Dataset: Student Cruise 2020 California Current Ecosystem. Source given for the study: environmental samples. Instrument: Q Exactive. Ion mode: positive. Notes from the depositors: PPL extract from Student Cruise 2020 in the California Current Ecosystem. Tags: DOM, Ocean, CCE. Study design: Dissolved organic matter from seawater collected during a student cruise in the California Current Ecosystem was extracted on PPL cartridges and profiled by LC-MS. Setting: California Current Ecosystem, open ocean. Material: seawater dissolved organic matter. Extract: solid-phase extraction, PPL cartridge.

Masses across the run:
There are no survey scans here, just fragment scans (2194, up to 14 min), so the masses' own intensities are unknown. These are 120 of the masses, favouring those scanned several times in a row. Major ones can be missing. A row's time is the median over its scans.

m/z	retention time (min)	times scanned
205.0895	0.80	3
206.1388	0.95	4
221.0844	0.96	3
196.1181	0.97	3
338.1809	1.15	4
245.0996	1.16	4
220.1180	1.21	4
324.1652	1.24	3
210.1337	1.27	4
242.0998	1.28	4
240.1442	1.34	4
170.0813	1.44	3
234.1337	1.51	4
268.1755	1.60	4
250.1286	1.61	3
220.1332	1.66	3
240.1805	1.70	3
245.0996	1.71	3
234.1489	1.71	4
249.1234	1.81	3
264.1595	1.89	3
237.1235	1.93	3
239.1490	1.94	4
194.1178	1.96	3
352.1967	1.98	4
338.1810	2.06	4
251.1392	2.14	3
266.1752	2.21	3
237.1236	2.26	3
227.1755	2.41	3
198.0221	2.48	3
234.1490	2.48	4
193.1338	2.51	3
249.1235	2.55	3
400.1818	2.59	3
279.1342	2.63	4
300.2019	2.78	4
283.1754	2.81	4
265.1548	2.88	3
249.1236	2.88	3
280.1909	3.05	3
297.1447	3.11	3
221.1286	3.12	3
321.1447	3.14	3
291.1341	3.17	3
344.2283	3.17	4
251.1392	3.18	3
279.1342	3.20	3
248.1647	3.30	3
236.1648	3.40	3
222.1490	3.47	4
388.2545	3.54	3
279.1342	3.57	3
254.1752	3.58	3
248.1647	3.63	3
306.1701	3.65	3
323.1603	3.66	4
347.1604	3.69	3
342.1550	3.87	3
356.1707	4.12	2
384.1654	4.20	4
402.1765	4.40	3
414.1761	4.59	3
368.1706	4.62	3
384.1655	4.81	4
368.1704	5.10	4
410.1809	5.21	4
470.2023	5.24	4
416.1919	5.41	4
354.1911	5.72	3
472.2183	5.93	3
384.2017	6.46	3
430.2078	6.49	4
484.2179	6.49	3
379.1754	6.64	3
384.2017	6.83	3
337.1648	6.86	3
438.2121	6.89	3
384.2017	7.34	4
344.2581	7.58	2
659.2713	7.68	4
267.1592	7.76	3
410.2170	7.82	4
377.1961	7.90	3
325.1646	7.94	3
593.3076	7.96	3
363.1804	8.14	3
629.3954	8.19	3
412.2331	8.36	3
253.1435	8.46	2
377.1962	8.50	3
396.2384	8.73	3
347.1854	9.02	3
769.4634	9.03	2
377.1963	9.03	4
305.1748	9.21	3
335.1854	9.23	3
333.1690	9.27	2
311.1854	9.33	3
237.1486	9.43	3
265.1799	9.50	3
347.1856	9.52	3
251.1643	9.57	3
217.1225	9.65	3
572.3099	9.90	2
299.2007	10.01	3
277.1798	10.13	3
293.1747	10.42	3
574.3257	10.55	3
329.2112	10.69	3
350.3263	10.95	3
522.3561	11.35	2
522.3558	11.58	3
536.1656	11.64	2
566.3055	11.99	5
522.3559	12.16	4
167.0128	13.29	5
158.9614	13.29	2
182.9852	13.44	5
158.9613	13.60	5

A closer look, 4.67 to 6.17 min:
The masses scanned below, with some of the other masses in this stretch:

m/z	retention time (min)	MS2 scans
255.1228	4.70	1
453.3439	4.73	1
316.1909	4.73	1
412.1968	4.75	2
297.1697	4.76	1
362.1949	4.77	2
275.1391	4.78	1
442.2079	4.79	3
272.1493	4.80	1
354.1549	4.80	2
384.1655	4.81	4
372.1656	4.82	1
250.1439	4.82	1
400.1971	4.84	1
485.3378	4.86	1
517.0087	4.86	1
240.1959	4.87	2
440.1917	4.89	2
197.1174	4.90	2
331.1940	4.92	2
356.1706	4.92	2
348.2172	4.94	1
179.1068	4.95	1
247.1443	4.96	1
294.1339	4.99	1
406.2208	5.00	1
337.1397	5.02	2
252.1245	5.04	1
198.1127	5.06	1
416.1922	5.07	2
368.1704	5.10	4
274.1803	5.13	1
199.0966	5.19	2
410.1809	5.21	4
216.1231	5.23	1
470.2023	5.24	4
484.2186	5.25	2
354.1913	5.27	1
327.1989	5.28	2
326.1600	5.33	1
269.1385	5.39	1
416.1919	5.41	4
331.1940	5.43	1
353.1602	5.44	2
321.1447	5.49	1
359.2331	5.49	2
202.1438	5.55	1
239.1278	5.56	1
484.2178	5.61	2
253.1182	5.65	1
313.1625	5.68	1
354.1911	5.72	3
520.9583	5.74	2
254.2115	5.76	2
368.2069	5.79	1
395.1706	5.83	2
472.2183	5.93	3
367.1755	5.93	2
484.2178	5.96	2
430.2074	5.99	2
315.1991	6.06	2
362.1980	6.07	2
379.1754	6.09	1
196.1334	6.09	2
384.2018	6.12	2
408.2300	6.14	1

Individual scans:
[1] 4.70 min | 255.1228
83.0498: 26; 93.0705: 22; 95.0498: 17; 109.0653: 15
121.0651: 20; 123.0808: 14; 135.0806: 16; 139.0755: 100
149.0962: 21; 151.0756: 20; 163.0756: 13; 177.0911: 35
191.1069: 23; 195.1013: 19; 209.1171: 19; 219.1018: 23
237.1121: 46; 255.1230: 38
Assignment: Ion C13H19O5+, likely [M+H]+ of C13H18O5; structure open.
Peak assignments:
- 255.1230 C13H19O5+ (precursor)
- 237.1121 C13H17O4+ (loss of H2O)
- 219.1018 C13H15O3+ (loss of 2 H2O)
- 209.1171 C12H17O3+ (loss of CH2O2)
- 195.1013 C11H15O3+ (loss of C2H4O2)
- 191.1069 C12H15O2+ (loss of CH2O2 + H2O)
- 177.0911 C11H13O2+ (loss of C2H6O3)
- 163.0756 C10H11O2+ (loss of C3H8O3)
- 151.0756 C9H11O2+
- 149.0962 C10H13O+
- 139.0755 C8H11O2+
- 135.0806 C9H11O+
- 123.0808 C8H11O+
- 121.0651 C8H9O+
- 109.0653 C7H9O+
- 95.0498 C6H7O+
- 93.0705 C7H9+
- 83.0498 C5H7O+

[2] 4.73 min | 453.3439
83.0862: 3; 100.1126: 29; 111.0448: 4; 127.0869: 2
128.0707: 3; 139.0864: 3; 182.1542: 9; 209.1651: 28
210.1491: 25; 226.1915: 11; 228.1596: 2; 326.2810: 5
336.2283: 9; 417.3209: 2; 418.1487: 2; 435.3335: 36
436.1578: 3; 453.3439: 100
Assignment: The ion is C24H45N4O4+. Likely class: Lactams.
Peak assignments:
- 453.3439 C24H45N4O4+ (precursor)
- 435.3335 C24H43N4O3+ (loss of H2O)
- 336.2283 C18H30N3O3+
- 326.2810 C18H36N3O2+
- 228.1596 C12H22NO3+
- 226.1915 C12H24N3O+
- 210.1491 C12H20NO2+
- 209.1651 C12H21N2O+
- 182.1542 C11H20NO+
- 139.0864 C7H11N2O+
- 128.0707 C6H10NO2+
- 127.0869 C6H11N2O+
- 111.0448 C6H7O2+
- 100.1126 C6H14N+
- 83.0862 C6H11+

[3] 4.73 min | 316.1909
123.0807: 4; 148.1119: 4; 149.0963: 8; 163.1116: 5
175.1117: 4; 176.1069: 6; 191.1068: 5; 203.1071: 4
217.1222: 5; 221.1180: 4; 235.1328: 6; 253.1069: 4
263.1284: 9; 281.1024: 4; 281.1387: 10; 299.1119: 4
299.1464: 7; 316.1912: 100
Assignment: Ion formula probably C19H26NO3+.
Peak assignments:
- 316.1912 C19H26NO3+ (precursor)
- 235.1328 C14H19O3+ (loss of C5H7N)
- 221.1180 C13H17O3+ (loss of C6H9N)
- 217.1222 C14H17O2+ (loss of C5H9NO)
- 203.1071 C13H15O2+
- 191.1068 C12H15O2+
- 176.1069 C11H14NO+
- 175.1117 C12H15O+
- 163.1116 C11H15O+
- 149.0963 C10H13O+
- 148.1119 C10H14N+
- 123.0807 C8H11O+

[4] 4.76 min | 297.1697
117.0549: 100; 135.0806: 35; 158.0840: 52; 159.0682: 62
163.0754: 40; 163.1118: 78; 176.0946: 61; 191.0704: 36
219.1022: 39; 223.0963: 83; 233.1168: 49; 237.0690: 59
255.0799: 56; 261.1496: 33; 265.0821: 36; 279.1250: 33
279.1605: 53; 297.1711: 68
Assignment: Ion formula probably C16H25O5+. The call may need more than this one scan.
Peak assignments:
- 297.1711 C16H25O5+ (precursor)
- 279.1605 C16H23O4+ (loss of H2O)
- 261.1496 C16H21O3+ (loss of 2 H2O)
- 223.0963 C12H15O4+ (loss of C4H10O)
- 219.1022 C13H15O3+
- 163.1118 C11H15O+
- 163.0754 C10H11O2+
- 135.0806 C9H11O+
- 117.0549 C5H9O3+

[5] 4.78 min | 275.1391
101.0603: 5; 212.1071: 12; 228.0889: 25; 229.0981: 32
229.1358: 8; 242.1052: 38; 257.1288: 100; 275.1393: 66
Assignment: Ion C15H19N2O3+, likely [M+H]+ of C15H18N2O3; structure open.
Peak assignments:
- 275.1393 C15H19N2O3+ (precursor)
- 257.1288 C15H17N2O2+ (loss of H2O)
- 242.1052 C14H14N2O2+•
- 229.0981 C13H13N2O2+ (loss of C2H6O)
- 212.1071 C14H14NO+ (loss of CH5NO2)
- 101.0603 C5H9O2+

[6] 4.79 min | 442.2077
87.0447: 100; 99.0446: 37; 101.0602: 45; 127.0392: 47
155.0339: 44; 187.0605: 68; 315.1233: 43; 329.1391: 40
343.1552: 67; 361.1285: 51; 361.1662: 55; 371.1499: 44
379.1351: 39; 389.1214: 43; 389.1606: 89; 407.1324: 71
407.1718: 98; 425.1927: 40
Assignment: Ion C21H32NO9+, likely [M+NH4]+ of C21H28O9; structure open.
Peak assignments:
- 407.1718 C21H27O8+ (loss of H2O + NH3)
- 389.1606 C21H25O7+ (loss of 2 H2O + NH3)
- 371.1499 C21H23O6+
- 361.1662 C20H25O6+
- 361.1285 C19H21O7+
- 343.1552 C20H23O5+
- 329.1391 C19H21O5+
- 315.1233 C18H19O5+
- 187.0605 C8H11O5+
- 155.0339 C7H7O4+
- 127.0392 C6H7O3+
- 101.0602 C5H9O2+
- 99.0446 C5H7O2+
- 87.0447 C4H7O2+

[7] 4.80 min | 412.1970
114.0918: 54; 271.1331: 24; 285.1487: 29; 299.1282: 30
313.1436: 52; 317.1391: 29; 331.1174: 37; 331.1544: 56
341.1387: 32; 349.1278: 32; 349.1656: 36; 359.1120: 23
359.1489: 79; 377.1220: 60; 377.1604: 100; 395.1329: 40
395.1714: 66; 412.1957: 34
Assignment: The ion is C20H30NO8+.
Peak assignments:
- 412.1957 C20H30NO8+ (precursor)
- 395.1714 C20H27O8+ (loss of NH3)
- 377.1604 C20H25O7+ (loss of H2O + NH3)
- 349.1656 C19H25O6+ (loss of CH5NO2)
- 341.1387 C20H21O5+
- 331.1544 C19H23O5+
- 317.1391 C18H21O5+
- 313.1436 C19H21O4+
- 299.1282 C18H19O4+
- 285.1487 C18H21O3+
- 271.1331 C17H19O3+

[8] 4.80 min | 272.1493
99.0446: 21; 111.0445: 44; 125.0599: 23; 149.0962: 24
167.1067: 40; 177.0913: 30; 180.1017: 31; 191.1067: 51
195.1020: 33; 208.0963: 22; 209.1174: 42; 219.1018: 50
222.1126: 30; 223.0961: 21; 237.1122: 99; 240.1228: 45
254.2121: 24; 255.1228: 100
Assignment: The ion is C13H22NO5+.
Peak assignments:
- 255.1228 C13H19O5+ (loss of NH3)
- 237.1122 C13H17O4+ (loss of H2O + NH3)
- 222.1126 C12H16NO3+
- 219.1018 C13H15O3+ (loss of 2 H2O + NH3)
- 209.1174 C12H17O3+ (loss of CH5NO2)
- 195.1020 C11H15O3+ (loss of C2H7NO2)
- 191.1067 C12H15O2+
- 180.1017 C10H14NO2+ (loss of C3H8O3)
- 177.0913 C11H13O2+
- 167.1067 C10H15O2+
- 149.0962 C10H13O+
- 125.0599 C7H9O2+
- 111.0445 C6H7O2+
- 99.0446 C5H7O2+

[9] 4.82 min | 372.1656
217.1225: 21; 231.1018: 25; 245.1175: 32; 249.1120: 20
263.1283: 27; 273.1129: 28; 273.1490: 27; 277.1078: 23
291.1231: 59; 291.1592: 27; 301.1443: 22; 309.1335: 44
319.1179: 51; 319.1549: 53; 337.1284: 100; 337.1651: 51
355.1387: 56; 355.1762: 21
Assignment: Ion C17H26NO8+, likely [M+NH4]+ of C17H22O8; structure open.
Peak assignments:
- 337.1284 C17H21O7+ (loss of H2O + NH3)
- 319.1179 C17H19O6+ (loss of 2 H2O + NH3)
- 309.1335 C16H21O6+ (loss of CH5NO2)
- 291.1231 C16H19O5+
- 277.1078 C15H17O5+
- 273.1129 C16H17O4+
- 263.1283 C15H19O4+
- 249.1120 C14H17O4+
- 245.1175 C15H17O3+
- 231.1018 C14H15O3+
- 217.1225 C14H17O2+

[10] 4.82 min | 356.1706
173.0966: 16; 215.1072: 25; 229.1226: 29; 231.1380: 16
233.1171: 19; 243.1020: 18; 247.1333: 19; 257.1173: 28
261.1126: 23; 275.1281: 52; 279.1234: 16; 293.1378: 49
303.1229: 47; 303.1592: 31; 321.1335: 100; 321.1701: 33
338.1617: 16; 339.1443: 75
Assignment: The ion is C17H26NO7+.
Peak assignments:
- 339.1443 C17H23O7+ (loss of NH3)
- 338.1617 C17H24NO6+ (loss of H2O)
- 321.1335 C17H21O6+ (loss of H2O + NH3)
- 303.1229 C17H19O5+ (loss of 2 H2O + NH3)
- 279.1234 C15H19O5+ (loss of C2H7NO2)
- 275.1281 C16H19O4+
- 261.1126 C15H17O4+
- 257.1173 C16H17O3+
- 247.1333 C15H19O3+
- 243.1020 C15H15O3+
- 233.1171 C14H17O3+
- 231.1380 C15H19O2+
- 229.1226 C15H17O2+
- 215.1072 C14H15O2+
- 173.0966 C12H13O+

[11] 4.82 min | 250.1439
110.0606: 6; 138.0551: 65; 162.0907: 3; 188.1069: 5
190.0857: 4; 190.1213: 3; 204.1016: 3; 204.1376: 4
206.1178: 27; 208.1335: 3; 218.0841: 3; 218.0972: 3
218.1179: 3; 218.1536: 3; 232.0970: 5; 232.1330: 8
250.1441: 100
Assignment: The ion is C14H20NO3+.
Peak assignments:
- 250.1441 C14H20NO3+ (precursor)
- 232.1330 C14H18NO2+ (loss of H2O)
- 218.1179 C13H16NO2+ (loss of CH4O)
- 208.1335 C12H18NO2+ (loss of C2H2O)
- 206.1178 C12H16NO2+ (loss of C2H4O)
- 188.1069 C12H14NO+ (loss of C2H6O2)
- 138.0551 C7H8NO2+
- 110.0606 C6H8NO+

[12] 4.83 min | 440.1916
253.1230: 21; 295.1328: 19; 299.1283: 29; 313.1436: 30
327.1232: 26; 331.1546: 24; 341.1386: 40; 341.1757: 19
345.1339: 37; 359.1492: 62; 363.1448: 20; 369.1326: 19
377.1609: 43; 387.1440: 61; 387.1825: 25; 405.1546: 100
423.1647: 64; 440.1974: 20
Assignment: Ion C21H30NO9+, likely [M+NH4]+ of C21H26O9; structure open.
Peak assignments:
- 440.1974 C21H30NO9+ (precursor)
- 405.1546 C21H25O8+ (loss of H2O + NH3)
- 387.1440 C21H23O7+ (loss of 2 H2O + NH3)
- 377.1609 C20H25O7+ (loss of CH5NO2)
- 363.1448 C19H23O7+ (loss of C2H7NO2)
- 359.1492 C20H23O6+
- 345.1339 C19H21O6+
- 341.1386 C20H21O5+
- 331.1546 C19H23O5+
- 327.1232 C19H19O5+
- 313.1436 C19H21O4+
- 299.1283 C18H19O4+

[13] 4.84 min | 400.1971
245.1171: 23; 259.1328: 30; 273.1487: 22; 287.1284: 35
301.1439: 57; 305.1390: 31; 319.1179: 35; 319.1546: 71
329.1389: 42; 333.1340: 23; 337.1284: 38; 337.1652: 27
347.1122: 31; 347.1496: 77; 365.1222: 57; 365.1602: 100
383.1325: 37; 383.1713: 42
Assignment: Ion C19H30NO8+, likely [M+NH4]+ of C19H26O8; structure open.
Peak assignments:
- 383.1713 C19H27O8+ (loss of NH3)
- 365.1602 C19H25O7+ (loss of H2O + NH3)
- 347.1496 C19H23O6+ (loss of 2 H2O + NH3)
- 337.1652 C18H25O6+ (loss of CH5NO2)
- 337.1284 C17H21O7+
- 333.1340 C18H21O6+
- 329.1389 C19H21O5+
- 319.1546 C18H23O5+
- 319.1179 C17H19O6+
- 305.1390 C17H21O5+
- 301.1439 C18H21O4+
- 287.1284 C17H19O4+
- 273.1487 C17H21O3+

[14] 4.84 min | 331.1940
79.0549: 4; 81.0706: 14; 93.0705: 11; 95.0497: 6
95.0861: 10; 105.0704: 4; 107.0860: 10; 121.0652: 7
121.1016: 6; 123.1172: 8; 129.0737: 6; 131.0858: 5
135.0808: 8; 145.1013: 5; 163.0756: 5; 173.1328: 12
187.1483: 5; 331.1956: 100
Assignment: C17H31O4S+ fits the precursor's mass; [M+H]+ of C17H30O4S. Structure not assigned.
Peak assignments:
- 331.1956 C17H31O4S+ (precursor)
- 187.1483 C14H19+
- 173.1328 C13H17+
- 163.0756 C10H11O2+
- 135.0808 C9H11O+
- 131.0858 C10H11+
- 129.0737 C7H13S+
- 123.1172 C9H15+
- 121.1016 C9H13+
- 121.0652 C8H9O+
- 107.0860 C8H11+
- 105.0704 C8H9+
- 95.0861 C7H11+
- 95.0497 C6H7O+
- 93.0705 C7H9+
- 81.0706 C6H9+
- 79.0549 C6H7+

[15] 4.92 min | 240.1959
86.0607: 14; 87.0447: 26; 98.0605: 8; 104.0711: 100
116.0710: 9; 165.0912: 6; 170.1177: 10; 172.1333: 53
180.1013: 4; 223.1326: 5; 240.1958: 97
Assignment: The ion is C14H26NO2+.
Peak assignments:
- 240.1958 C14H26NO2+ (precursor)
- 172.1333 C9H18NO2+ (loss of C5H8)
- 170.1177 C9H16NO2+ (loss of C5H10)
- 116.0710 C5H10NO2+
- 104.0711 C4H10NO2+
- 98.0605 C5H8NO+
- 87.0447 C4H7O2+
- 86.0607 C4H8NO+

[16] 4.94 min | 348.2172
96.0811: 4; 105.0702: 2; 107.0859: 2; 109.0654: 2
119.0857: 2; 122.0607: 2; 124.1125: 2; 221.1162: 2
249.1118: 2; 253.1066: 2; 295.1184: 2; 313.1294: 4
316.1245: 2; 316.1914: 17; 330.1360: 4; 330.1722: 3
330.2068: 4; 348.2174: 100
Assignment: The ion is C20H30NO4+.
Peak assignments:
- 348.2174 C20H30NO4+ (precursor)
- 330.2068 C20H28NO3+ (loss of H2O)
- 316.1914 C19H26NO3+ (loss of CH4O)
- 124.1125 C8H14N+
- 122.0607 C7H8NO+
- 119.0857 C9H11+
- 109.0654 C7H9O+
- 107.0859 C8H11+
- 105.0702 C8H9+
- 96.0811 C6H10N+

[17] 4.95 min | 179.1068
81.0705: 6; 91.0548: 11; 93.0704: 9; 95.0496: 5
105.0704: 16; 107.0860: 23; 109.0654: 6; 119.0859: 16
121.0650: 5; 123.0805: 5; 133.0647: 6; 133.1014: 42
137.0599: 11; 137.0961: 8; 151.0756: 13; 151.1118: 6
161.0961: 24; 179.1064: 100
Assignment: The ion is C11H15O2+.
Peak assignments:
- 179.1064 C11H15O2+ (precursor)
- 161.0961 C11H13O+ (loss of H2O)
- 151.1118 C10H15O+ (loss of CO)
- 151.0756 C9H11O2+ (loss of C2H4)
- 137.0961 C9H13O+ (loss of C2H2O)
- 137.0599 C8H9O2+ (loss of C3H6)
- 133.0647 C9H9O+ (loss of C2H6O)
- 123.0805 C8H11O+ (loss of C3H4O)
- 121.0650 C8H9O+ (loss of C3H6O)
- 119.0859 C9H11+ (loss of C2H4O2)
- 109.0654 C7H9O+ (loss of C4H6O)
- 107.0860 C8H11+ (loss of C3H4O2)
- 105.0704 C8H9+ (loss of C3H6O2)
- 95.0496 C6H7O+ (loss of C5H8O)
- 93.0704 C7H9+ (loss of C4H6O2)
- 91.0548 C7H7+ (loss of C4H8O2)
- 81.0705 C6H9+ (loss of C5H6O2)

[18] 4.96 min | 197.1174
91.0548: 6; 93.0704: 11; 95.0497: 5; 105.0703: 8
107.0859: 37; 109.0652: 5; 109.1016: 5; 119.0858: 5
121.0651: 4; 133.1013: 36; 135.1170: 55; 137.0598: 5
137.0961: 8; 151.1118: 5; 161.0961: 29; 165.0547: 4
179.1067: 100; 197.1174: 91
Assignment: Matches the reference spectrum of Loliolide. Formula C11H16O3, ion [M+H]+, structure C12=CC(=O)OC1(C)CC(O)CC2(C)C. Class: Benzofurans.
Peak assignments:
- 197.1174 C11H17O3+ (precursor)
- 179.1067 C11H15O2+ (loss of H2O)
- 161.0961 C11H13O+ (loss of 2 H2O)
- 151.1118 C10H15O+ (loss of CH2O2)
- 137.0961 C9H13O+ (loss of C2H4O2)
- 137.0598 C8H9O2+ (loss of C3H8O)
- 135.1170 C10H15+ (loss of CH2O3)
- 121.0651 C8H9O+ (loss of C3H8O2)
- 119.0858 C9H11+ (loss of C2H6O3)
- 109.1016 C8H13+ (loss of C3H4O3)
- 109.0652 C7H9O+ (loss of C4H8O2)
- 107.0859 C8H11+ (loss of C3H6O3)
- 105.0703 C8H9+ (loss of C3H8O3)
- 95.0497 C6H7O+
- 93.0704 C7H9+
- 91.0548 C7H7+

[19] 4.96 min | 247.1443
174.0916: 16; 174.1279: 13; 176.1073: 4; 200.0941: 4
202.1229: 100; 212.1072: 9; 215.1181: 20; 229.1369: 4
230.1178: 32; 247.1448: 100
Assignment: The ion is C14H19N2O2+.
Peak assignments:
- 247.1448 C14H19N2O2+ (precursor)
- 230.1178 C14H16NO2+ (loss of NH3)
- 215.1181 C13H15N2O+ (loss of CH4O)
- 212.1072 C14H14NO+ (loss of H2O + NH3)
- 202.1229 C13H16NO+ (loss of CH3NO)
- 176.1073 C11H14NO+ (loss of C3H5NO)
- 174.1279 C12H16N+ (loss of C2H3NO2)
- 174.0916 C11H12NO+ (loss of C3H7NO)

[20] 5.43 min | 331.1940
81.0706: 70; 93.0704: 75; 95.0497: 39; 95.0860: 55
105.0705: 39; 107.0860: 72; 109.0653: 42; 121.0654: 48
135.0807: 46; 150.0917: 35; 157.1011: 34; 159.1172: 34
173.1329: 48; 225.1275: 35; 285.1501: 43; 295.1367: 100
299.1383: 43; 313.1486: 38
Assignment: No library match. No confident formula. Fragments with one fitting formula: 173.1329 C13H17+, 159.1172 C12H15+, 121.0654 C8H9O+, 109.0653 C7H9O+, 107.0860 C8H11+, 105.0705 C8H9+, 95.0860 C7H11+, 95.0497 C6H7O+, 93.0704 C7H9+, 81.0706 C6H9+.

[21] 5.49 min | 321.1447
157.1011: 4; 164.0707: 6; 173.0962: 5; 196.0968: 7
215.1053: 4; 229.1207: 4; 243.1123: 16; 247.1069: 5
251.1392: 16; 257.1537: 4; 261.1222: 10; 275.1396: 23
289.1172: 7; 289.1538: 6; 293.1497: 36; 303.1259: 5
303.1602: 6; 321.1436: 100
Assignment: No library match. Candidate ion formulas, none certain: C16H21N2O5+, score 0.55. Top candidate: [M+H]+ of C16H20N2O5. Assuming C16H21N2O5+: assigned ions: 293.1497 C15H21N2O4+, 275.1396 C15H19N2O3+, 251.1392 C13H19N2O3+, 196.0968 C10H14NO3+, 173.0962 C12H13O+, 164.0707 C9H10NO2+, 157.1011 C12H13+. Losses from the precursor: CO to 293.1497, CH2O2 to 275.1396.

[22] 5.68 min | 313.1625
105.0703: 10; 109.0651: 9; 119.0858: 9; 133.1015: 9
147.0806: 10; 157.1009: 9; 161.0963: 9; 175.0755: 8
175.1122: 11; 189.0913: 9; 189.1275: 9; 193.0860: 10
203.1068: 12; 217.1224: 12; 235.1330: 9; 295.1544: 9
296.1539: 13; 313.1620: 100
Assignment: Ion C14H26NaO6+, likely [M+Na]+ of C14H26O6; structure open. Another ion of the same compound would help confirm this.
Peak assignments:
- 313.1620 C14H26NaO6+ (precursor)
- 235.1330 C14H19O3+
- 217.1224 C14H17O2+
- 203.1068 C13H15O2+
- 193.0860 C11H13O3+
- 189.1275 C13H17O+
- 189.0913 C12H13O2+
- 175.1122 C12H15O+
- 175.0755 C11H11O2+
- 161.0963 C11H13O+
- 157.1009 C12H13+
- 147.0806 C10H11O+
- 119.0858 C9H11+
- 109.0651 C7H9O+
- 105.0703 C8H9+

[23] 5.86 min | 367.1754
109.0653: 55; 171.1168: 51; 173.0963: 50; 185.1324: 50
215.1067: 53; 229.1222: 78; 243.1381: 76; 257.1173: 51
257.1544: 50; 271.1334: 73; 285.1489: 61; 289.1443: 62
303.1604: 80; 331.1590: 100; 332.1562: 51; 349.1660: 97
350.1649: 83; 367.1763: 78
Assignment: Ion C19H27O7+, likely [M+H]+ of C19H26O7; structure open.
Peak assignments:
- 367.1763 C19H27O7+ (precursor)
- 349.1660 C19H25O6+ (loss of H2O)
- 303.1604 C18H23O4+ (loss of CH2O2 + H2O)
- 289.1443 C17H21O4+ (loss of C2H6O3)
- 285.1489 C18H21O3+
- 271.1334 C17H19O3+
- 257.1544 C17H21O2+
- 257.1173 C16H17O3+
- 243.1381 C16H19O2+
- 229.1222 C15H17O2+
- 215.1067 C14H15O2+
- 185.1324 C14H17+
- 173.0963 C12H13O+
- 171.1168 C13H15+
- 109.0653 C7H9O+

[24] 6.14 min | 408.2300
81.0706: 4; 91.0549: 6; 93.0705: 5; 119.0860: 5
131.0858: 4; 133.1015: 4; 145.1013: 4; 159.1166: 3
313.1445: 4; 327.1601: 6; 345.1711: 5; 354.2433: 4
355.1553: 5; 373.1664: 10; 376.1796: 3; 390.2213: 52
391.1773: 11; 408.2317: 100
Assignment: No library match. Candidate ion formulas, none certain: C23H35ClNO3+, score 0.27. Losses from the precursor: H2O to 390.2213. Fragments with one fitting formula: 131.0858 C10H11+, 119.0860 C9H11+, 93.0705 C7H9+, 91.0549 C7H7+, 81.0706 C6H9+.

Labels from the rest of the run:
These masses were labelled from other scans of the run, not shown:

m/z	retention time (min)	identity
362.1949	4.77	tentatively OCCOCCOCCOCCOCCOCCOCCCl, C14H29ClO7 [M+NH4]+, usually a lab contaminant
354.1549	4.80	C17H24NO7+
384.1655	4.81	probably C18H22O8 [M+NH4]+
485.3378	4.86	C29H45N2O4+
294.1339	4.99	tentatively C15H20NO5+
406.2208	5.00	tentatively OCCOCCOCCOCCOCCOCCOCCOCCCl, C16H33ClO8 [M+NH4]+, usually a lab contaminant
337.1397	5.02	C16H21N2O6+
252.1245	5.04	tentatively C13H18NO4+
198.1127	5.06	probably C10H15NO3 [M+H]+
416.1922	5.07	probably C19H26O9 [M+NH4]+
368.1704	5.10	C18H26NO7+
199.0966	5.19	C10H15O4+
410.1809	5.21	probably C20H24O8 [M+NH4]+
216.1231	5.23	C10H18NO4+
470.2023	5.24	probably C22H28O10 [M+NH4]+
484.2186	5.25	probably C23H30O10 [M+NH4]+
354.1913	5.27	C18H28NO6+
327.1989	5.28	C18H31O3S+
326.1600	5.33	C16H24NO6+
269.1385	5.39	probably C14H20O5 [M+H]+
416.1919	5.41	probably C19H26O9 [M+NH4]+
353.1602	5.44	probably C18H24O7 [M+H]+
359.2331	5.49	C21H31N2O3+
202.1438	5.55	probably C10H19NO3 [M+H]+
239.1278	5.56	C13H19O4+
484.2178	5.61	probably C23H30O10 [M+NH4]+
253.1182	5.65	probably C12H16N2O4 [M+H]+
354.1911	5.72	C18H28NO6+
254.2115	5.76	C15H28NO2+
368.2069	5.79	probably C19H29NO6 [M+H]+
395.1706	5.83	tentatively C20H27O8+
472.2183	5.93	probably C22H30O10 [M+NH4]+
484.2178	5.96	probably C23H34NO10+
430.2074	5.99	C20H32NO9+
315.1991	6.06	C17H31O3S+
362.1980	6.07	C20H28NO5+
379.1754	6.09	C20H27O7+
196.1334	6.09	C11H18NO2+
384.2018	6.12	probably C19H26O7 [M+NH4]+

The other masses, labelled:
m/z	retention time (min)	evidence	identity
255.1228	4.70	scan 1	probably C13H18O5 [M+H]+
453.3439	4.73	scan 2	C24H45N4O4+
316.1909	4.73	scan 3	tentatively C19H26NO3+
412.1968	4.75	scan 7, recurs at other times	C20H30NO8+ (perhaps background, or a peak's tail)
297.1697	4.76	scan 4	tentatively C16H25O5+
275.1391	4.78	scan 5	probably C15H18N2O3 [M+H]+
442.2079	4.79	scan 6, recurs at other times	probably C21H28O9 [M+NH4]+ (perhaps background, or a peak's tail)
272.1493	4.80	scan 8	C13H22NO5+
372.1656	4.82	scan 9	probably C17H22O8 [M+NH4]+
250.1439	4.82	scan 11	C14H20NO3+
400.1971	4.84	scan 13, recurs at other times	probably C19H26O8 [M+NH4]+ (perhaps background, or a peak's tail)
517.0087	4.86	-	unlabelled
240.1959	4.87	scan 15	C14H26NO2+
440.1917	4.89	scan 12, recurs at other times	probably C21H26O9 [M+NH4]+ (perhaps background, or a peak's tail)
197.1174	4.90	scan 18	putatively Loliolide, C11H16O3 [M+H]+
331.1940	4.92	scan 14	probably C17H30O4S [M+H]+
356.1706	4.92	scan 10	C17H26NO7+
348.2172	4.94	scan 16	C20H30NO4+
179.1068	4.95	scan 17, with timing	probably [M+H-H2O]+ of the molecule that gives 197.1174 (putatively Loliolide)
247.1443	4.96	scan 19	C14H19N2O2+
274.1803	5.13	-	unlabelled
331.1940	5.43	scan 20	unlabelled
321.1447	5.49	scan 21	unlabelled
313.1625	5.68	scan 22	probably C14H26O6 [M+Na]+
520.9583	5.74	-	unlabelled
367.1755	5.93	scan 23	probably C19H26O7 [M+H]+
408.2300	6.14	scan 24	unlabelled

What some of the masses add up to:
- At 4.90 min, 2 masses probably come from one molecule, putatively Loliolide (C11H16O3): 197.1174 [M+H]+ and 179.1068 [M+H-H2O]+.